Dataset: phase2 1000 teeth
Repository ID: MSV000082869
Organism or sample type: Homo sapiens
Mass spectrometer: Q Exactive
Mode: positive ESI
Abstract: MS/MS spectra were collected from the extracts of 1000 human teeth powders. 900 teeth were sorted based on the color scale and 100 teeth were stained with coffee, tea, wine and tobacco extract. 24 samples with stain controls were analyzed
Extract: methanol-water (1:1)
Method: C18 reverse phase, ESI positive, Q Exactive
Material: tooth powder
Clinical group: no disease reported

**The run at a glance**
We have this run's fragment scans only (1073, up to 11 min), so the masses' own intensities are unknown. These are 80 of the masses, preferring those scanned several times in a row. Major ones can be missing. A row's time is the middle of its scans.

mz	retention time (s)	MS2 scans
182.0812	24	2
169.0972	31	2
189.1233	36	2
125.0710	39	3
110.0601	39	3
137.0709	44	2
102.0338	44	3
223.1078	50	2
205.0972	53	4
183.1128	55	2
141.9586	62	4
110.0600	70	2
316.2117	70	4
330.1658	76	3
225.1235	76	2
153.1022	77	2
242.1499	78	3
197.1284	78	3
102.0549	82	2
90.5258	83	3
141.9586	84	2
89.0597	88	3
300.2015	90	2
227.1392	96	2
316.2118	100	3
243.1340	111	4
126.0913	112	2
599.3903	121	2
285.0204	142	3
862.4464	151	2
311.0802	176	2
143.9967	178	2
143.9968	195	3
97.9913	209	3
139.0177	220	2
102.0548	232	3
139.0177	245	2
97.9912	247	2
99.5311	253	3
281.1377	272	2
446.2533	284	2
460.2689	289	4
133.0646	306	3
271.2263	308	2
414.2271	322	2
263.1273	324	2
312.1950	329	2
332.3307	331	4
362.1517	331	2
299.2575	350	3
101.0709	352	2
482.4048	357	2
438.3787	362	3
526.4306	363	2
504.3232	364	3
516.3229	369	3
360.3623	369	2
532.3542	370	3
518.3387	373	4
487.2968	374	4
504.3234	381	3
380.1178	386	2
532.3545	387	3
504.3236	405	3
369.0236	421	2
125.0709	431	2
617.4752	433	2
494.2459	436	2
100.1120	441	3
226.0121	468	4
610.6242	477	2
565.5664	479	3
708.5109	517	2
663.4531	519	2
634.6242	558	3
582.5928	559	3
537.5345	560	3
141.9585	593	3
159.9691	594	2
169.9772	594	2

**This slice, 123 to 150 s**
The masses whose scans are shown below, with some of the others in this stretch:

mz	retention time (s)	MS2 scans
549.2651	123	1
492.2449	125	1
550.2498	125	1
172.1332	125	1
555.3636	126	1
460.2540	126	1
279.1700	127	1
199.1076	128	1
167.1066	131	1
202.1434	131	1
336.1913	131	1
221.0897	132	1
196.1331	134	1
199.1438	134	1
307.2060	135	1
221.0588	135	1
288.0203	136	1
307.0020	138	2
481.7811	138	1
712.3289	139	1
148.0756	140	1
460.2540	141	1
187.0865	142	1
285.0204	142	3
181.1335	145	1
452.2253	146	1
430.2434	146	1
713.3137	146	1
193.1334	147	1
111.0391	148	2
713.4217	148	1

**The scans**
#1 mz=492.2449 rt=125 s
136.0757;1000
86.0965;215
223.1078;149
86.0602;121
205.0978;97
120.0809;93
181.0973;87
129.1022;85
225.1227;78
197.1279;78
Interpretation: Tentative composition C23H34N5O7+. A better scan would help confirm this.
Peak formulas, by exact mass:
  86.0602 C4H8NO+
  86.0965 C5H12N+
  120.0809 C8H10N+
  129.1022 C6H13N2O+
  136.0757 C8H10NO+
  181.0973 C9H13N2O2+
  197.1279 C10H17N2O2+
  205.0978 C11H13N2O2+
  223.1078 C11H15N2O3+
  225.1227 C11H17N2O3+

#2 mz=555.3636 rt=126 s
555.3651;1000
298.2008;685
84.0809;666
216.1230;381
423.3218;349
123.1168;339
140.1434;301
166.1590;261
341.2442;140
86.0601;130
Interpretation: Tentative composition C29H51N2O8+.
Peak formulas, by exact mass:
  84.0809 C5H10N+
  86.0601 C4H8NO+
  123.1168 C9H15+
  140.1434 C9H18N+
  166.1590 C11H20N+
  216.1230 C10H18NO4+
  298.2008 C16H28NO4+
  341.2442 C18H33N2O4+
  423.3218 C24H43N2O4+
  555.3651 precursor

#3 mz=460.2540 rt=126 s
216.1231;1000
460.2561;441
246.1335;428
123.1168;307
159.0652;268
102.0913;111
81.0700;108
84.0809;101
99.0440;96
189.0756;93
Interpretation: Tentative composition C22H38NO9+.
Peak formulas, by exact mass:
  81.0700 C6H9+
  84.0809 C5H10N+
  99.0440 C5H7O2+
  102.0913 C5H12NO+
  123.1168 C9H15+
  159.0652 C7H11O4+
  189.0756 C8H13O5+
  216.1231 C10H18NO4+
  246.1335 C11H20NO5+
  460.2561 precursor

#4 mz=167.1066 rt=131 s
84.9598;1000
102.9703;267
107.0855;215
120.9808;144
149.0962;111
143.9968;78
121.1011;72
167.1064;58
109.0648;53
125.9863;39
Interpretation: Tentative composition C10H15O2+. May be an in-source fragment. Some main peaks are unassigned, so the spectrum may be mixed.

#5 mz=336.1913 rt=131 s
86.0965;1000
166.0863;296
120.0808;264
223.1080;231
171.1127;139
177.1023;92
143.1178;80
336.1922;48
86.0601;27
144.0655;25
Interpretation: Tentatively Ile-Gly-Phe, CCC(C)C(N)C(=O)NCC(=O)NC(Cc1ccccc1)C(=O)O or a related isomer (C17H25N3O4, [M+H]+). Likely class: Polypeptides.
Peak formulas, by exact mass:
  86.0965 C5H12N+
  120.0808 C8H10N+
  143.1178 C7H15N2O+
  166.0863 C9H12NO2+
  171.1127 C8H15N2O2+
  177.1023 C10H13N2O+
  223.1080 C11H15N2O3+
  336.1922 precursor

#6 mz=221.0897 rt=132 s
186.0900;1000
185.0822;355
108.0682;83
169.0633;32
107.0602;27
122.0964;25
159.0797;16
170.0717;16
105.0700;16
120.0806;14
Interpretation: The ion is C9H14N2NaO3+. This ion alone may not settle the call.

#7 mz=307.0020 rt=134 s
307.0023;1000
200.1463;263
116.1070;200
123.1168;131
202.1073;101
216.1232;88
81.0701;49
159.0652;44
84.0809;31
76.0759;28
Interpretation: The ion is C10H9ClN4NaO2S+. This ion alone may not settle the call.

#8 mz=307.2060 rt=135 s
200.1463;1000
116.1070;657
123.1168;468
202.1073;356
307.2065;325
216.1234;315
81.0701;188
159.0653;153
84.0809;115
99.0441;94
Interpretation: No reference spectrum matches. No confident formula. By mass alone: 123.1168 C9H15+, 116.1070 C6H14NO+, 99.0441 C5H7O2+, 84.0809 C5H10N+, 81.0701 C6H9+.

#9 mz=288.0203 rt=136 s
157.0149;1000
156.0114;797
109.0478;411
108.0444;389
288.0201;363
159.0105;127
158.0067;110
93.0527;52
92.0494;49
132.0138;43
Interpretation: [M+H]+ of C10H10ClN3O3S, probably Cc1onc(NS(=O)(=O)c2ccc(N)cc2)c1Cl.
Chance of each structure for C10H10ClN3O3S [M+H]+:
  Cc1onc(NS(=O)(=O)c2ccc(N)cc2)c1Cl: 73%
  something else: 27%
Peak formulas, by exact mass:
  92.0494 C6H6N+ (piece *c1ccc(N)cc1)
  108.0444 C6H6NO+
  156.0114 C6H6NO2S+ (piece *S(=O)(=O)c1ccc(N)cc1)
  159.0105 C6H7O3S+
  288.0201 precursor

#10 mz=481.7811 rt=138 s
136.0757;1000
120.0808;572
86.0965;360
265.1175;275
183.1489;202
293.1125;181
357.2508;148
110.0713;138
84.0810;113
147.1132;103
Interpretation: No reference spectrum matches. No confident formula. By mass alone: 147.1132 C6H15N2O2+, 136.0757 C8H10NO+, 120.0808 C8H10N+, 110.0713 C5H8N3+, 86.0965 C5H12N+, 84.0810 C5H10N+. Possible markers: 136.0757 (tyrosine immonium), 120.0808 (phenylalanine immonium), 86.0965 (leucine or isoleucine immonium).

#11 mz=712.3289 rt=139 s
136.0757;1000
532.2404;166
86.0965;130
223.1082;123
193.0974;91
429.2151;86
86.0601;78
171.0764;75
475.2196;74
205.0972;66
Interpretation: Likely formula C34H45N7O10 ([M+H]+, ion C34H46N7O10+).
Chance of each structure for C34H45N7O10 [M+H]+:
  CC(C)CC(NC(=O)C1CCC(=O)N1)C(=O)NC(CO)C(=O)NC(Cc1ccc(O)cc1)C(=O)NCC(=O)NC(Cc1ccc(O)cc1)C(N)=O (in silico): 11%
  CCC(C)C(NC(=O)C1CCC(=O)N1)C(=O)NC(CO)C(=O)NC(Cc1ccc(O)cc1)C(=O)NCC(=O)NC(Cc1ccc(O)cc1)C(N)=O (in silico): 3%
  something else: 86%
Peak formulas, by exact mass:
  86.0601 C4H8NO+
  86.0965 C5H12N+
  136.0757 C8H10NO+
  171.0764 C7H11N2O3+
  193.0974 C10H13N2O2+
  205.0972 C11H13N2O2+
  223.1082 C11H15N2O3+
  475.2196 C23H31N4O7+
  532.2404 C25H34N5O8+

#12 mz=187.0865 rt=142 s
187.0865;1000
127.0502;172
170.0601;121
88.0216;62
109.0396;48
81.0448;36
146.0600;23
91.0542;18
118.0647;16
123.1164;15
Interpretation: Likely formula C11H10N2O ([M+H]+, ion C11H11N2O+).
Peak formulas, by exact mass:
  81.0448 C4H5N2+
  91.0542 C7H7+ loss of C4H4N2O
  109.0396 C5H5N2O+ loss of C6H6
  118.0647 C8H8N+ loss of C3H3NO
  146.0600 C9H8NO+ loss of C2H3N
  170.0601 C11H8NO+ loss of NH3
  187.0865 precursor

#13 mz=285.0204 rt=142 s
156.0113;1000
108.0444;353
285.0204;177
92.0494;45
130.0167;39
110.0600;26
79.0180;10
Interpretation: [M+H]+, C10H9ClN4O2S, Nc1ccc(S(=O)(=O)Nc2ccc(Cl)nn2)cc1, Sulfachloropyridazine [level 2].
Peak formulas, by exact mass:
  92.0494 C6H6N+ (piece *c1ccc(N)cc1)
  108.0444 C6H6NO+
  110.0600 C6H8NO+
  130.0167 C4H5ClN3+ (piece *Nc1ccc(Cl)nn1)
  156.0113 C6H6NO2S+ (piece *S(=O)(=O)c1ccc(N)cc1)
  285.0204 precursor

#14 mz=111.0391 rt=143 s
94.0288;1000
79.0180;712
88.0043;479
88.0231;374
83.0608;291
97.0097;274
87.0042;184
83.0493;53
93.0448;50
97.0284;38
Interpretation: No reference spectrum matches. No confident formula.

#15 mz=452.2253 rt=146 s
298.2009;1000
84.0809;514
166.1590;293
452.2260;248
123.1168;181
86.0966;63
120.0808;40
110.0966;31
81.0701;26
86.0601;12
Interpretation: Tentatively COC(=O)CCC(=O)OCCN1C(C)(C)CC(OC(=O)CCC(=O)OC)CC1(C)C (C21H35NO8, [M+Na]+).
Chance of each structure for C21H35NO8 [M+Na]+:
  COC(=O)CCC(=O)OCCN1C(C)(C)CC(OC(=O)CCC(=O)OC)CC1(C)C: 52%
  something else: 48%
Peak formulas, by exact mass:
  84.0809 C5H10N+
  86.0966 C5H12N+
  123.1168 C9H15+
  166.1590 C11H20N+
  298.2009 C16H28NO4+
  452.2260 precursor

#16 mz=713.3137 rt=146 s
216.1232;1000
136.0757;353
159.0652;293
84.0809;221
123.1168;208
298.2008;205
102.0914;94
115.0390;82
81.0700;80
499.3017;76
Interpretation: Likely formula C34H44N6O11 ([M+H]+, ion C34H45N6O11+).
Chance of each structure for C34H44N6O11 [M+H]+:
  CC(C)CC(NC(=O)C1CCC(=O)N1)C(=O)NC(CO)C(=O)NC(Cc1ccc(O)cc1)C(=O)NCC(=O)NC(Cc1ccc(O)cc1)C(=O)O (in silico): 14%
  CCC(C)C(NC(=O)C1CCC(=O)N1)C(=O)NC(CO)C(=O)NC(Cc1ccc(O)cc1)C(=O)NCC(=O)NC(Cc1ccc(O)cc1)C(=O)O (in silico): 4%
  something else: 82%
Peak formulas, by exact mass:
  81.0700 C6H9+
  84.0809 C5H10N+
  102.0914 C5H12NO+
  115.0390 C5H7O3+
  123.1168 C9H15+
  136.0757 C8H10NO+
  159.0652 C7H11O4+
  216.1232 C10H18NO4+
  298.2008 C16H28NO4+

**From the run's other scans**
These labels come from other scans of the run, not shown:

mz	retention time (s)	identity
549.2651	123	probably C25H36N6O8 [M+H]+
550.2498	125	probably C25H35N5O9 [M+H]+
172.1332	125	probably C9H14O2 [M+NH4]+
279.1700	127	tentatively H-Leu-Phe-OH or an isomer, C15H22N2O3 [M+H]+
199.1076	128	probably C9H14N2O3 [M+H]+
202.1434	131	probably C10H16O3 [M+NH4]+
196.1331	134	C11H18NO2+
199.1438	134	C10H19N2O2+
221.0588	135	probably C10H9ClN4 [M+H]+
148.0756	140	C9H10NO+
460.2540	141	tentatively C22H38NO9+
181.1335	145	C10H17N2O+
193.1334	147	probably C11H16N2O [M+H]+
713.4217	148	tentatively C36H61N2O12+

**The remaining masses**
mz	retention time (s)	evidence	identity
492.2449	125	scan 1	tentatively C23H34N5O7+
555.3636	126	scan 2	tentatively C29H51N2O8+
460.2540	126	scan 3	tentatively C22H38NO9+
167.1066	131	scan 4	tentatively C10H15O2+ (the spectrum may be mixed)
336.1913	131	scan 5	tentatively Ile-Gly-Phe or an isomer, C17H25N3O4 [M+H]+
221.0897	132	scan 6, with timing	probably [M+Na]+ of the molecule that gives 199.1076 (C9H14N2O3)
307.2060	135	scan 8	unlabelled
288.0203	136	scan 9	likely Cc1onc(NS(=O)(=O)c2ccc(N)cc2)c1Cl, C10H10ClN3O3S [M+H]+, often an added standard
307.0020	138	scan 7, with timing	probably [M+Na]+ of the molecule that gives 285.0204 (putatively Sulfachloropyridazine), often an added standard
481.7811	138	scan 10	unlabelled
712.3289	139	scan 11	probably C34H45N7O10 [M+H]+
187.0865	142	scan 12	probably C11H10N2O [M+H]+
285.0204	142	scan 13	putatively Sulfachloropyridazine, C10H9ClN4O2S [M+H]+, often an added standard
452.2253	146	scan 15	tentatively COC(=O)CCC(=O)OCCN1C(C)(C)CC(OC(=O)CCC(=O)OC)CC1(C)C, C21H35NO8 [M+Na]+, usually a lab contaminant
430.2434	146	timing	probably [M+H]+ of the molecule that gives 452.2253 (C21H35NO8), usually a lab contaminant
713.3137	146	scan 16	probably C34H44N6O11 [M+H]+
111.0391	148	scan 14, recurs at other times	unlabelled (perhaps background, or a peak's tail)

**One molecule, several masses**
- At 128 s, 2 masses probably come from one molecule, C9H14N2O3: 199.1076 [M+H]+ and 221.0897 [M+Na]+.
- At 142 s, 2 masses probably come from one molecule, putatively Sulfachloropyridazine (C10H9ClN4O2S), often an added standard: 285.0204 [M+H]+ and 307.0020 [M+Na]+.
- At 146 s, 2 masses probably come from one molecule, tentatively COC(=O)CCC(=O)OCCN1C(C)(C)CC(OC(=O)CCC(=O)OC)CC1(C)C (C21H35NO8), usually a lab contaminant: 452.2253 [M+Na]+ and 430.2434 [M+H]+.